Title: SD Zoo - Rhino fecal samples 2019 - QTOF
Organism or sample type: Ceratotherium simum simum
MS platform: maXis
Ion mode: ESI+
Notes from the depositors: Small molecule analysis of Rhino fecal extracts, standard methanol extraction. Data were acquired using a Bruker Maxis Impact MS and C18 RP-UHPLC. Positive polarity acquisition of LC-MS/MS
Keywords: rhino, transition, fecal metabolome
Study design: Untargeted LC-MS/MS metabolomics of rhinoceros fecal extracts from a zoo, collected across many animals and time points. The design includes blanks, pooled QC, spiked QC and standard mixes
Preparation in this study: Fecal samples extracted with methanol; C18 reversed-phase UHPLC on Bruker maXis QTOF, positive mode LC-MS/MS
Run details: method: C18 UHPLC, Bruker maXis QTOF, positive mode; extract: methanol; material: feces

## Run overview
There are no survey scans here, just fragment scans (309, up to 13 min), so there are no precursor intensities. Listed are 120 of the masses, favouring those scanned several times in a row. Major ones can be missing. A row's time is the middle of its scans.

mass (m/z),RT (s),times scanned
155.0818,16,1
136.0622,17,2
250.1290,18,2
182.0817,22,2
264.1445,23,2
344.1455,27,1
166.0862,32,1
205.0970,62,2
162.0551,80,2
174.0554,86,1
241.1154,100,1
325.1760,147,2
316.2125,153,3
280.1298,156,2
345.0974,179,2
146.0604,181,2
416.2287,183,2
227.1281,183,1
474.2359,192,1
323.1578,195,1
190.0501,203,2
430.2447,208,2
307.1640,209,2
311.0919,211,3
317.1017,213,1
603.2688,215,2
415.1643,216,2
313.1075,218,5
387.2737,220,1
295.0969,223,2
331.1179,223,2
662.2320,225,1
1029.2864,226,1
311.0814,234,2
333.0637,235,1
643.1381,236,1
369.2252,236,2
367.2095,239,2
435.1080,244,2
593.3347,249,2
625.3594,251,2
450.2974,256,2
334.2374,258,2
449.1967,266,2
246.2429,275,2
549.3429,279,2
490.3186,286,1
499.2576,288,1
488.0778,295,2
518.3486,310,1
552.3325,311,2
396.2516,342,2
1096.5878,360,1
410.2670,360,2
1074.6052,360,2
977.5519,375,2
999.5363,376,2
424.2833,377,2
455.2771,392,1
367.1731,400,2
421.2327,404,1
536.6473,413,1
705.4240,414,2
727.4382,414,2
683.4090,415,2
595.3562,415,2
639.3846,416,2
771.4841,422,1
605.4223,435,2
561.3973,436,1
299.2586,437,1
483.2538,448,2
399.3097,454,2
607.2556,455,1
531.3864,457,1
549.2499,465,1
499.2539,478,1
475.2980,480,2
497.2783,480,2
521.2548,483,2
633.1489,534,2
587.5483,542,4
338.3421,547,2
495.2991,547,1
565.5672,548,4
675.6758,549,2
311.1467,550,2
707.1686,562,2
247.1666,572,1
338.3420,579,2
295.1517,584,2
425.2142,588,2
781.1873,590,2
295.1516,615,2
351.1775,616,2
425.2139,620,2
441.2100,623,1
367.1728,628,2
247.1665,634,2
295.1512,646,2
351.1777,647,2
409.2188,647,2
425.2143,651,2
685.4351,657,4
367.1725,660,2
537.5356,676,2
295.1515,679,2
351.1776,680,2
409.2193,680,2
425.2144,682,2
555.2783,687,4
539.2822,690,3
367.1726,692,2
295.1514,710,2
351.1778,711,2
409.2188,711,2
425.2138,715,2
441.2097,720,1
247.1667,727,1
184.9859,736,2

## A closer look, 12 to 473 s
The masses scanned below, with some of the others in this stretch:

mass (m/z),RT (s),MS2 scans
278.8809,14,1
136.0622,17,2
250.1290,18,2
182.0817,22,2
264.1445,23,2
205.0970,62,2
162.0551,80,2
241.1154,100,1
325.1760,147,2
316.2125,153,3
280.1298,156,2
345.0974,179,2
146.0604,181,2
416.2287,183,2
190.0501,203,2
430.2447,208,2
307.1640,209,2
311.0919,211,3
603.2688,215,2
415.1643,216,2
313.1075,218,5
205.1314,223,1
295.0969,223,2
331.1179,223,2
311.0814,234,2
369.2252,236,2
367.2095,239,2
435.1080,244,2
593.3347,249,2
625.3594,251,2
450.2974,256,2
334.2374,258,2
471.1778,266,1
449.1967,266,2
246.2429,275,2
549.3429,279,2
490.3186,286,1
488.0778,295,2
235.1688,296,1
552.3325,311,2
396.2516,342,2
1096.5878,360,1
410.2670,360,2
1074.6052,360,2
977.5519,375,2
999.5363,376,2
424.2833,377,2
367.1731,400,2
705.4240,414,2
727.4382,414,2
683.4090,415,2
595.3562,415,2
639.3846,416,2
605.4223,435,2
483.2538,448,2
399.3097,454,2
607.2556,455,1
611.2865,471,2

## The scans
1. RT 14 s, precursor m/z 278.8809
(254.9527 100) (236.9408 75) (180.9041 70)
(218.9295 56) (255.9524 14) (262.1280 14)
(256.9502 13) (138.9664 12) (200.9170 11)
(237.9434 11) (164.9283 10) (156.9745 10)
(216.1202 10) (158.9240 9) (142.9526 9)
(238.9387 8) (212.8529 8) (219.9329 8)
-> Likely inorganic or metal-containing ion. (p = 0.80)

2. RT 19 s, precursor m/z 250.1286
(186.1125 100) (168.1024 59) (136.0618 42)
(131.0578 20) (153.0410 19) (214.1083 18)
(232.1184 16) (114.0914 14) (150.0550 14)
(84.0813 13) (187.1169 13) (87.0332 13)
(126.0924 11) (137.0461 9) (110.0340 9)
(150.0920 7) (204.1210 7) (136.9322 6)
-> Ion C10H20NO6+, likely [M+H]+ of C10H19NO6; structure open. (p = 0.94).
Peak assignments: 84.0813 = C5H10N+; 114.0914 = C6H12NO+; 126.0924 = C7H12NO+; 150.0550 = C8H8NO2+; 150.0920 = C9H12NO+; 168.1024 = C9H14NO2+; 186.1125 = C9H16NO3+ (loss of CH2O2 + H2O); 214.1083 = C10H16NO4+ (loss of 2 H2O); 232.1184 = C10H18NO5+ (loss of H2O)

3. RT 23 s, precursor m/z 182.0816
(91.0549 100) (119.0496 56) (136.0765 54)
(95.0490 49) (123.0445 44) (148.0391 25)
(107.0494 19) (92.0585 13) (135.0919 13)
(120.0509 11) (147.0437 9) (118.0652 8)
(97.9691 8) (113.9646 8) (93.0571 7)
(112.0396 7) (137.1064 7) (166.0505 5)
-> Formula C9H11NO3, ion [M+H]+. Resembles Tyrosine (NC(Cc1ccc(O)cc1)C(=O)O) but not peak for peak; possibly an isomer. The isomer 3-Hydroxyphenylalanine (NC(Cc1cccc(O)c1)C(=O)O) fits about as well.
Peak assignments: 91.0549 = C7H7+ (loss of C2H5NO3); 95.0490 = C6H7O+ (loss of C3H5NO2); 107.0494 = C7H7O+ (loss of C2H5NO2); 119.0496 = C8H7O+ (loss of CH5NO2); 123.0445 = C7H7O2+ (loss of C2H5NO); 136.0765 = C8H10NO+ (loss of CH2O2); 147.0437 = C9H7O2+ (loss of H2O + NH3)

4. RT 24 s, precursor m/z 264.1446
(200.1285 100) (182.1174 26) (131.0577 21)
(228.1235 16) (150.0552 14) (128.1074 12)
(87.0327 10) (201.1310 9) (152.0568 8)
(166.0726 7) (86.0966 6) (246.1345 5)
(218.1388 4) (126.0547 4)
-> Ion C11H22NO6+, likely [M+H]+ of C11H21NO6; structure open. (p = 0.97). Class: Carboxylic acids and derivatives.
Chance of each structure for C11H21NO6 [M+H]+: CC(C)CC(NCC(=O)C(O)C(O)CO)C(=O)O: 0.19; CC(C)CC(NCC1(O)OCC(O)C1O)C(=O)O (in silico): 0.16; none of these: 0.65
Peak assignments: 86.0966 = C5H12N+; 126.0547 = C6H8NO2+; 128.1074 = C7H14NO+; 150.0552 = C8H8NO2+; 182.1174 = C10H16NO2+; 200.1285 = C10H18NO3+ (loss of CH2O2 + H2O); 218.1388 = C10H20NO4+ (loss of CH2O2); 228.1235 = C11H18NO4+ (loss of 2 H2O); 246.1345 = C11H20NO5+ (loss of H2O)

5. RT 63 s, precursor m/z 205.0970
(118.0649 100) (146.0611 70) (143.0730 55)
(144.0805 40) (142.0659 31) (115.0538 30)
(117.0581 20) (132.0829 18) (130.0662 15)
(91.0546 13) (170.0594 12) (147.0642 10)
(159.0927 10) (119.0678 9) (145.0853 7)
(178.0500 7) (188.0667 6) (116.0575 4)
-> [M+H]+, C11H12N2O2, c1ccc2[nH]cc(CC(N)C(=O)O)c2c1, Tryptophan [level 2]. Class: Indoles and derivatives.
Peak assignments: 91.0546 = C7H7+; 115.0538 = C9H7+ (loss of C2H6N2O2); 117.0581 = C8H7N+•; 118.0649 = C8H8N+ (loss of C3H5NO2); 130.0662 = C9H8N+ indolylmethyl (quinolinium); 142.0659 = C10H8N+ (loss of CH5NO2); 143.0730 = C10H9N+•; 144.0805 = C10H10N+ (loss of CH3NO2); 146.0611 = C9H8NO+ (loss of C2H5NO); 159.0927 = C10H11N2+ tryptophan immonium; 170.0594 = C11H8NO+ (loss of H2O + NH3)

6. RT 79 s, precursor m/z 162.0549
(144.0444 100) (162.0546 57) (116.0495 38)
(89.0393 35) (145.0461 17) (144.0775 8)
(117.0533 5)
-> Ion C9H8NO2+, likely [M+H]+ of C9H7NO2; structure open. (p = 1.00).
Chance of each structure for C9H7NO2 [M+H]+: 2,4-Quinolinediol, Oc1cc(O)c2ccccc2n1: 0.19; 2,8-Quinolinediol, O=c1ccc2cccc(O)c2[nH]1: 0.06; quinoline-2,6-diol, Oc1ccc2nc(O)ccc2c1: 0.04; 7-hydroxy-1H-quinolin-2-one, O=c1ccc2ccc(O)cc2[nH]1: 0.04; none of these: 0.67
Peak assignments: 89.0393 = C7H5+ (loss of C2H3NO2); 116.0495 = C8H6N+ (loss of CH2O2); 144.0444 = C9H6NO+ (loss of H2O); 162.0546 = C9H8NO2+ precursor

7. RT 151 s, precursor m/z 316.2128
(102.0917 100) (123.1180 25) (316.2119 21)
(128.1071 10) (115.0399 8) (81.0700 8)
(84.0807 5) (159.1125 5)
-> Ion C16H30NO5+, likely [M+H]+ of C16H29NO5; structure open. (p = 0.91).
Chance of each structure for C16H29NO5 [M+H]+: COC(=O)CCC(=O)OCCN1C(C)(C)CC(O)CC1(C)C: 0.11; CC1(C)CC(OC(=O)CCCC(=O)O)CC(C)(C)N1CCO (in silico): 0.03; COC(=O)CCC(=O)OC1CC(C)(C)N(CCO)C(C)(C)C1 (in silico): 0.03; none of these: 0.83
Peak assignments: 81.0700 = C6H9+; 84.0807 = C5H10N+; 102.0917 = C5H12NO+; 115.0399 = C5H7O3+; 123.1180 = C9H15+; 128.1071 = C7H14NO+; 316.2119 = C16H30NO5+ precursor

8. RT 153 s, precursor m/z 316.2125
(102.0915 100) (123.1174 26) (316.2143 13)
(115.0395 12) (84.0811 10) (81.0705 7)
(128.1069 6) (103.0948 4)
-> Ion C16H30NO5+, likely [M+H]+ of C16H29NO5; structure open. (p = 0.91). Class: Fatty Acyls.
Chance of each structure for C16H29NO5 [M+H]+: COC(=O)CCC(=O)OCCN1C(C)(C)CC(O)CC1(C)C: 0.11; CC1(C)CC(OC(=O)CCCC(=O)O)CC(C)(C)N1CCO (in silico): 0.03; COC(=O)CCC(=O)OC1CC(C)(C)N(CCO)C(C)(C)C1 (in silico): 0.03; none of these: 0.83
Peak assignments: 81.0705 = C6H9+; 84.0811 = C5H10N+; 102.0915 = C5H12NO+; 115.0395 = C5H7O3+; 123.1174 = C9H15+; 128.1069 = C7H14NO+; 316.2143 = C16H30NO5+ precursor

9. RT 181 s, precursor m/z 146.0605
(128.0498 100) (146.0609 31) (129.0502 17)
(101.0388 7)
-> Ion formula C9H8NO+; adduct and structure open. (p = 1.00).
Peak assignments: 101.0388 = C8H5+ (loss of CH3NO); 128.0498 = C9H6N+ (loss of H2O); 146.0609 = C9H8NO+ precursor

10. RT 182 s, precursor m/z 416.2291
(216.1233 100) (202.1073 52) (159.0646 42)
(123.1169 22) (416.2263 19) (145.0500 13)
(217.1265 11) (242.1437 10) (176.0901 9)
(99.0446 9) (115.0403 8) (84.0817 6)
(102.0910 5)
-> Ion C20H34NO8+, likely [M+H]+ of C20H33NO8; structure open. (p = 0.98).
Chance of each structure for C20H33NO8 [M+H]+: COC(=O)CCC(=O)OCCN1C(C)(C)CC(OC(=O)CCC(=O)O)CC1(C)C (in silico): 0.17; none of these: 0.83
Peak assignments: 84.0817 = C5H10N+; 99.0446 = C5H7O2+; 102.0910 = C5H12NO+; 123.1169 = C9H15+; 145.0500 = C6H9O4+; 159.0646 = C7H11O4+; 202.1073 = C9H16NO4+; 216.1233 = C10H18NO4+; 416.2263 = C20H34NO8+ precursor

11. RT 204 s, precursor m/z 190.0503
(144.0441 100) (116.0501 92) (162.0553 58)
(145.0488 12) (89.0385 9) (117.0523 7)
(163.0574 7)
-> [M+H]+, C10H7NO3, O=C(O)c1cc(O)c2ccccc2n1, Kynurenic acid [level 2].
Peak assignments: 89.0385 = C7H5+; 116.0501 = C8H6N+ (loss of C2H2O3); 144.0441 = C9H6NO+ (loss of CH2O2); 162.0553 = C9H8NO2+ (loss of CO)

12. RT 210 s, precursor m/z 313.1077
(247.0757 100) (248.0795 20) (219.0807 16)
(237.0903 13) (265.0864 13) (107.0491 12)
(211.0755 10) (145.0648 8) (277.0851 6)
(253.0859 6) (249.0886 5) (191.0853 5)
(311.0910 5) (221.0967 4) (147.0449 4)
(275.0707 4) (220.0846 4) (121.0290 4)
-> Ion formula C18H17O5+; adduct and structure open. (p = 0.92).
Peak assignments: 107.0491 = C7H7O+; 121.0290 = C7H5O2+; 145.0648 = C10H9O+; 147.0449 = C9H7O2+; 191.0853 = C15H11+; 211.0755 = C14H11O2+; 219.0807 = C16H11O+ (loss of C2H6O4); 221.0967 = C16H13O+ (loss of C2H4O4); 237.0903 = C16H13O2+ (loss of C2H4O3); 247.0757 = C17H11O2+; 253.0859 = C16H13O3+ (loss of C2H4O2); 265.0864 = C17H13O3+ (loss of CH4O2); 277.0851 = C18H13O3+ (loss of 2 H2O)

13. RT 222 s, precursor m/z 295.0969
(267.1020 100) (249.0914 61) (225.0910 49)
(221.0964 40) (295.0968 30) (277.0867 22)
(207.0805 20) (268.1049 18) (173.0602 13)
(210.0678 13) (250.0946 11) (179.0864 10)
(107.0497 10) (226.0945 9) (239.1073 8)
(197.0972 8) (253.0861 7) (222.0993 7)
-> Ion formula C18H15O4+; adduct and structure open. (p = 1.00).
Peak assignments: 107.0497 = C7H7O+; 173.0602 = C11H9O2+; 179.0864 = C14H11+; 197.0972 = C14H13O+ (loss of C4H2O3); 207.0805 = C15H11O+ (loss of C3H4O3); 210.0678 = C14H10O2+•; 221.0964 = C16H13O+ (loss of C2H2O3); 225.0910 = C15H13O2+ (loss of C3H2O2); 239.1073 = C16H15O2+ (loss of C2O2); 249.0914 = C17H13O2+ (loss of CH2O2); 253.0861 = C16H13O3+ (loss of C2H2O); 267.1020 = C17H15O3+ (loss of CO); 277.0867 = C18H13O3+ (loss of H2O); 295.0968 = C18H15O4+ precursor

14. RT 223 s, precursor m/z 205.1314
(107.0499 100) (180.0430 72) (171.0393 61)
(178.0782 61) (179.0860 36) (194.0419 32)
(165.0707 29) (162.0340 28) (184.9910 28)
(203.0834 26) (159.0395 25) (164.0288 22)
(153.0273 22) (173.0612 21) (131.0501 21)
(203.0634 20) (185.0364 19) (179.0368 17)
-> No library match. No formula scored well.

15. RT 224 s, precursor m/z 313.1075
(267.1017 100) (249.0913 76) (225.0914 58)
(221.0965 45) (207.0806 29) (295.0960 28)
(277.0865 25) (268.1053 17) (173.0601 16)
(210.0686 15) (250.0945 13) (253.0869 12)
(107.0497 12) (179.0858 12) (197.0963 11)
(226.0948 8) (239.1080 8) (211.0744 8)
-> Ion formula C18H17O5+; adduct and structure open. (p = 1.00).
Peak assignments: 107.0497 = C7H7O+; 173.0601 = C11H9O2+; 179.0858 = C14H11+; 197.0963 = C14H13O+; 207.0806 = C15H11O+; 210.0686 = C14H10O2+•; 221.0965 = C16H13O+ (loss of C2H4O4); 225.0914 = C15H13O2+ (loss of C3H4O3); 239.1080 = C16H15O2+ (loss of C2H2O3); 249.0913 = C17H13O2+ (loss of CH2O2 + H2O); 253.0869 = C16H13O3+ (loss of C2H4O2); 267.1017 = C17H15O3+ (loss of CH2O2); 277.0865 = C18H13O3+ (loss of 2 H2O); 295.0960 = C18H15O4+ (loss of H2O)

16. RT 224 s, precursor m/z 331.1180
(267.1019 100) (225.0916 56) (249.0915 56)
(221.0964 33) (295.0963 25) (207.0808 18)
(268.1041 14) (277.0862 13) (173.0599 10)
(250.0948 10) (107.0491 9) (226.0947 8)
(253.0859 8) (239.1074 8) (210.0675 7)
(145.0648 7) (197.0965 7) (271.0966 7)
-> Ion C18H19O6+, likely [M+H]+ of C18H18O6; structure open. (p = 1.00).
Peak assignments: 107.0491 = C7H7O+; 145.0648 = C10H9O+; 173.0599 = C11H9O2+; 197.0965 = C14H13O+; 207.0808 = C15H11O+; 221.0964 = C16H13O+; 225.0916 = C15H13O2+; 239.1074 = C16H15O2+ (loss of C2H4O4); 249.0915 = C17H13O2+; 253.0859 = C16H13O3+ (loss of C2H6O3); 267.1019 = C17H15O3+ (loss of CH2O2 + H2O); 271.0966 = C16H15O4+ (loss of C2H4O2); 277.0862 = C18H13O3+ (loss of 3 H2O); 295.0963 = C18H15O4+ (loss of 2 H2O)

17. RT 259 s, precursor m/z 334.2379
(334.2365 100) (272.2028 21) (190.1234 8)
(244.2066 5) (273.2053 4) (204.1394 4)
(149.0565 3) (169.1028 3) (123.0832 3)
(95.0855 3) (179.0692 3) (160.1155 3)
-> Ion formula C20H32NO3+; adduct and structure open. (p = 0.93).
Chance of each structure for C20H31NO3 [M+H]+: CCC(C=O)(Cc1cc(CCCCC2CC2)c(C)cn1)OCOC: 0.13; COCOC(Cc1cc(C2CC2)ccn1)(C(C)=O)C(C)CC(C)C: 0.05; COCOC(Cc1cc(CCCC2CC2)ccn1)(C(C)=O)C(C)C: 0.04; none of these: 0.78
Peak assignments: 95.0855 = C7H11+; 190.1234 = C12H16NO+; 204.1394 = C13H18NO+; 244.2066 = C17H26N+ (loss of C3H6O3); 272.2028 = C18H26NO+ (loss of C2H6O2); 334.2365 = C20H32NO3+ precursor

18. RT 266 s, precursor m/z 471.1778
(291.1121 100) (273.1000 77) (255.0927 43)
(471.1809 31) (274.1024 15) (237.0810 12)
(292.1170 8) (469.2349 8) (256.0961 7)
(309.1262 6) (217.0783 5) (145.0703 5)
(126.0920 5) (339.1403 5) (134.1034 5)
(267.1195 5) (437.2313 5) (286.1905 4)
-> Ion formula C27H28NaO6+; adduct and structure open. This ion alone may not settle the call. Much of the strong signal is not assigned to this ion.

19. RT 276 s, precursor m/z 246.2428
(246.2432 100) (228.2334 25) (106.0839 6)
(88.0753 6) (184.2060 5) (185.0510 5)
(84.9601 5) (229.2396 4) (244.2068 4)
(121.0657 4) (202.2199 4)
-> Ion formula C14H32NO2+; adduct and structure open. (p = 1.00).
Chance of each structure: 2-[decyl(2-hydroxyethyl)amino]ethanol, CCCCCCCCCCN(CCO)CCO as [M+H]+: 0.16; Myristic acid, CCCCCCCCCCCCCC(=O)O as [M+NH4]+: 0.06; none of these: 0.78
Peak assignments: 88.0753 = C4H10NO+; 184.2060 = C12H26N+ (loss of C2H6O2); 228.2334 = C14H30NO+ (loss of H2O); 246.2432 = C14H32NO2+ precursor

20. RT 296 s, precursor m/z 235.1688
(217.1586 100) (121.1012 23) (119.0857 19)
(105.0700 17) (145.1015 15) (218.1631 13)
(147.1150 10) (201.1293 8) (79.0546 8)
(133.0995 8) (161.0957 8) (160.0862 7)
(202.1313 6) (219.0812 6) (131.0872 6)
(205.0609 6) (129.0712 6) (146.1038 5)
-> Ion C15H23O2+, likely [M+H]+ of C15H22O2; structure open. (p = 0.84).
Peak assignments: 79.0546 = C6H7+; 105.0700 = C8H9+; 119.0857 = C9H11+; 121.1012 = C9H13+; 145.1015 = C11H13+ (loss of C4H10O2); 161.0957 = C11H13O+ (loss of C4H10O); 217.1586 = C15H21O+ (loss of H2O)

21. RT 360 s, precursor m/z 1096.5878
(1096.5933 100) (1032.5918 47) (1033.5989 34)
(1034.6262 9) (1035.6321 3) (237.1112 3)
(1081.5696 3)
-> [M+Na]+ of C56H83N9O10S; a weak lead is CCC(C)C1N=C(O)C(CC(C)C)N=C(O)C(CC[S+](C)[O-])N=C(O)C(C(C)CC)N=C(O)C(C(C)C)N=C(O)C(Cc2ccccc2)N=C(O)C(Cc2ccccc2)N=C(O)C2CCCN2C(=O)C2CCCN2C1=O or something close to it. (p = 0.51) Class: Carboxylic acids and derivatives. This ion alone may not settle the call.

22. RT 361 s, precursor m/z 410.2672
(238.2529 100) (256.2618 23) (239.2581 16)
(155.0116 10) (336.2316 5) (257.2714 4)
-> Lipid LPE O-14:1 (C19H40NO6P, [M+H]+); chains and positions are not fixed. (p = 0.91).
Peak assignments: 155.0116 = C3H8O5P+; 238.2529 = C16H32N+; 336.2316 = C16H35NO4P+ (loss of C3H6O2)

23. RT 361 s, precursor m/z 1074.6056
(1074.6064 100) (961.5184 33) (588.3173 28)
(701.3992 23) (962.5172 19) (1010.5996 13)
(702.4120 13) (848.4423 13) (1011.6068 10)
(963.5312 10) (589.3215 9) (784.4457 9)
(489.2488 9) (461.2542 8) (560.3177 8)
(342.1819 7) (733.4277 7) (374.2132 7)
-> Elutes with scan 21, and the two masses fit one molecule, C56H83N9O10S, as [M+Na]+ there and [M+H]+ here. So this ion is probably C56H84N9O10S+.
Chance of each structure for C56H83N9O10S [M+H]+: CCC(C)C1N=C(O)C(CC(C)C)N=C(O)C(CC[S+](C)[O-])N=C(O)C(C(C)CC)N=C(O)C(C(C)C)N=C(O)C(Cc2ccccc2)N=C(O)C(Cc2ccccc2)N=C(O)C2CCCN2C(=O)C2CCCN2C1=O: 0.49; Cyclolinopeptide C, CCC(C)C1NC(=O)C(CC[S+](C)[O-])NC(=O)C(C(C)CC)NC(=O)C(C(C)C)NC(=O)C(Cc2ccccc2)NC(=O)C(Cc2ccccc2)NC(=O)C2CCCN2C(=O)C2CCCN2C(=O)C(C(C)CC)NC1=O: 0.18; none of these: 0.33
Peak assignments: 961.5184 = C50H73N8O9S+; 1074.6064 = C56H84N9O10S+ precursor

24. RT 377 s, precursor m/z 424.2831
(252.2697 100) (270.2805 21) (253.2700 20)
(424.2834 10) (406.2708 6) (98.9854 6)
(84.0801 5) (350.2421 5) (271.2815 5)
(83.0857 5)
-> Level 3: related to LPE O-16:1, with -CH2 (-14.0157 Da). (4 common, 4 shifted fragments) So [M+H]+ of C20H42NO6P. Most simply one CH2 fewer (demethylated form or lower homolog), position undetermined. The formula is firmer than the structure.
Peak assignments: 83.0857 = C6H11+; 84.0801 = C5H10N+; 252.2697 = C17H34N+; 270.2805 = C17H36NO+; 406.2708 = C20H41NO5P+ (loss of H2O); 424.2834 = C20H43NO6P+ precursor

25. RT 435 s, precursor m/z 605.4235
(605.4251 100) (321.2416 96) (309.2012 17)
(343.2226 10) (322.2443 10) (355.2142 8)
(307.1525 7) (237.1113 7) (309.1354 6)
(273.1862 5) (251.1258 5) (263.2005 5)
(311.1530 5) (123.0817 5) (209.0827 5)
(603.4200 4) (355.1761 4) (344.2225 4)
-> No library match. No formula scored well.

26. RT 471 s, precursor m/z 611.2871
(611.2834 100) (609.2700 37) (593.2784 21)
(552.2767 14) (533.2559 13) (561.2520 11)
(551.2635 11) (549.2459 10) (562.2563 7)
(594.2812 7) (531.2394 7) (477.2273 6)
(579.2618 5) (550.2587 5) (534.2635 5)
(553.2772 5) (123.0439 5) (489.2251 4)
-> C28H36FN10O5+ fits the precursor's mass; [M+H]+ of C28H35FN10O5. Structure not assigned.
Peak assignments: 123.0439 = C7H7O2+; 531.2394 = C26H28FN10O2+; 533.2559 = C26H30FN10O2+ (loss of C2H6O3); 549.2459 = C26H31N9O5+•; 551.2635 = C26H32FN10O3+ (loss of C2H4O2); 561.2520 = C27H30FN10O3+; 579.2618 = C27H32FN10O4+ (loss of CH4O); 593.2784 = C28H34FN10O4+ (loss of H2O); 611.2834 = C28H36FN10O5+ precursor

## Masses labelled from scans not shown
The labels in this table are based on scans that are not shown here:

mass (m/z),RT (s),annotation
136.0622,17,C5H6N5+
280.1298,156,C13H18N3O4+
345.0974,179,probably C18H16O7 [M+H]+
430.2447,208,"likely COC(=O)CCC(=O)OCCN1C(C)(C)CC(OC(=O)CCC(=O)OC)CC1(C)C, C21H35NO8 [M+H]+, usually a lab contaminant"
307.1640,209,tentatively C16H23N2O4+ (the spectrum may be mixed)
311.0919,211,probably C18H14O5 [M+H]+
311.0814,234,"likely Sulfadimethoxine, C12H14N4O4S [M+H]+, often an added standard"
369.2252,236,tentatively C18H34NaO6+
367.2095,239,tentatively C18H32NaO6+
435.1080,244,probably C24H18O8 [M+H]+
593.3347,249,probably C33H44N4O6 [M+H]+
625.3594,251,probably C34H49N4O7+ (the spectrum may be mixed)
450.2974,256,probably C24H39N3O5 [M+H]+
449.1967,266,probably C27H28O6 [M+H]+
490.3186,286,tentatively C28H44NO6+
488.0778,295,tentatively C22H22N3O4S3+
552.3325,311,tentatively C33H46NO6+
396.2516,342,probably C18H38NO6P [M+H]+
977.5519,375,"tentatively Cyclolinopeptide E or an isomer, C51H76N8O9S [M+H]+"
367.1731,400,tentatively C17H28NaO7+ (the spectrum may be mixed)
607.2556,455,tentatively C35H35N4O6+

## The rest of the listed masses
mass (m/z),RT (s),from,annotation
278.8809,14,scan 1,probably an inorganic or metal-containing ion
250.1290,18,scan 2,probably C10H19NO6 [M+H]+
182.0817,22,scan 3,"tentatively Tyrosine or an isomer, C9H11NO3 [M+H]+"
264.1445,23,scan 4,probably C11H21NO6 [M+H]+
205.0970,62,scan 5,"putatively Tryptophan, C11H12N2O2 [M+H]+"
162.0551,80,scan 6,probably C9H7NO2 [M+H]+
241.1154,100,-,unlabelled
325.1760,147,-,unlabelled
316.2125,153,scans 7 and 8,probably C16H29NO5 [M+H]+
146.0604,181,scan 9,C9H8NO+
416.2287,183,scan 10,probably C20H33NO8 [M+H]+
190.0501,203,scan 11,"putatively Kynurenic acid, C10H7NO3 [M+H]+"
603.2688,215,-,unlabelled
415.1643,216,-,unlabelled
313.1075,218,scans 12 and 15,C18H17O5+
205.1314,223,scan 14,unlabelled
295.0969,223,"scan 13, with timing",probably [M+H-2H2O]+ of the molecule that gives 331.1179 (C18H18O6)
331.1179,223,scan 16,probably C18H18O6 [M+H]+
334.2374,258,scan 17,C20H32NO3+
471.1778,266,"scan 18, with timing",probably [M+Na]+ of the molecule that gives 449.1967 (C27H28O6)
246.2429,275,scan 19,C14H32NO2+
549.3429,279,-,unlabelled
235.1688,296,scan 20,probably C15H22O2 [M+H]+
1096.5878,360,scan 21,"tentatively CCC(C)C1N=C(O)C(CC(C)C)N=C(O)C(CC[S+](C)[O-])N=C(O)C(C(C)CC)N=C(O)C(C(C)C)N=C(O)C(Cc2ccccc2)N=C(O)C(Cc2ccccc2)N=C(O)C2CCCN2C(=O)C2CCCN2C1=O or an isomer, C56H83N9O10S [M+Na]+"
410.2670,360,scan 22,"LPE O-14:1, C19H40NO6P [M+H]+"
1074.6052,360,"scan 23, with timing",probably [M+H]+ of the molecule that gives 1096.5878 (C56H83N9O10S)
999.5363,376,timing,probably [M+Na]+ of the molecule that gives 977.5519 (tentatively Cyclolinopeptide E or an isomer)
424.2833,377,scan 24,probably C20H42NO6P [M+H]+
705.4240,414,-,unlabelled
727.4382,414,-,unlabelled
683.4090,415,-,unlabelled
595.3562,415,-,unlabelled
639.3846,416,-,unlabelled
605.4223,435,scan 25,unlabelled
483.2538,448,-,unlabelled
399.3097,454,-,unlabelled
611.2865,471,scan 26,probably C28H35FN10O5 [M+H]+

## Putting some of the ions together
- At 223 s, 2 masses probably come from one molecule, C18H18O6: 331.1179 [M+H]+ and 295.0969 [M+H-2H2O]+.
- At 266 s, 2 masses probably come from one molecule, C27H28O6: 449.1967 [M+H]+ and 471.1778 [M+Na]+.
- At 360 s, 2 masses probably come from one molecule, tentatively CCC(C)C1N=C(O)C(CC(C)C)N=C(O)C(CC[S+](C)[O-])N=C(O)C(C(C)CC)N=C(O)C(C(C)C)N=C(O)C(Cc2ccccc2)N=C(O)C(Cc2ccccc2)N=C(O)C2CCCN2C(=O)C2CCCN2C1=O or an isomer (C56H83N9O10S): 1096.5878 [M+Na]+ and 1074.6052 [M+H]+.
- At 375 s, 2 masses probably come from one molecule, tentatively Cyclolinopeptide E or an isomer (C51H76N8O9S): 977.5519 [M+H]+ and 999.5363 [M+Na]+.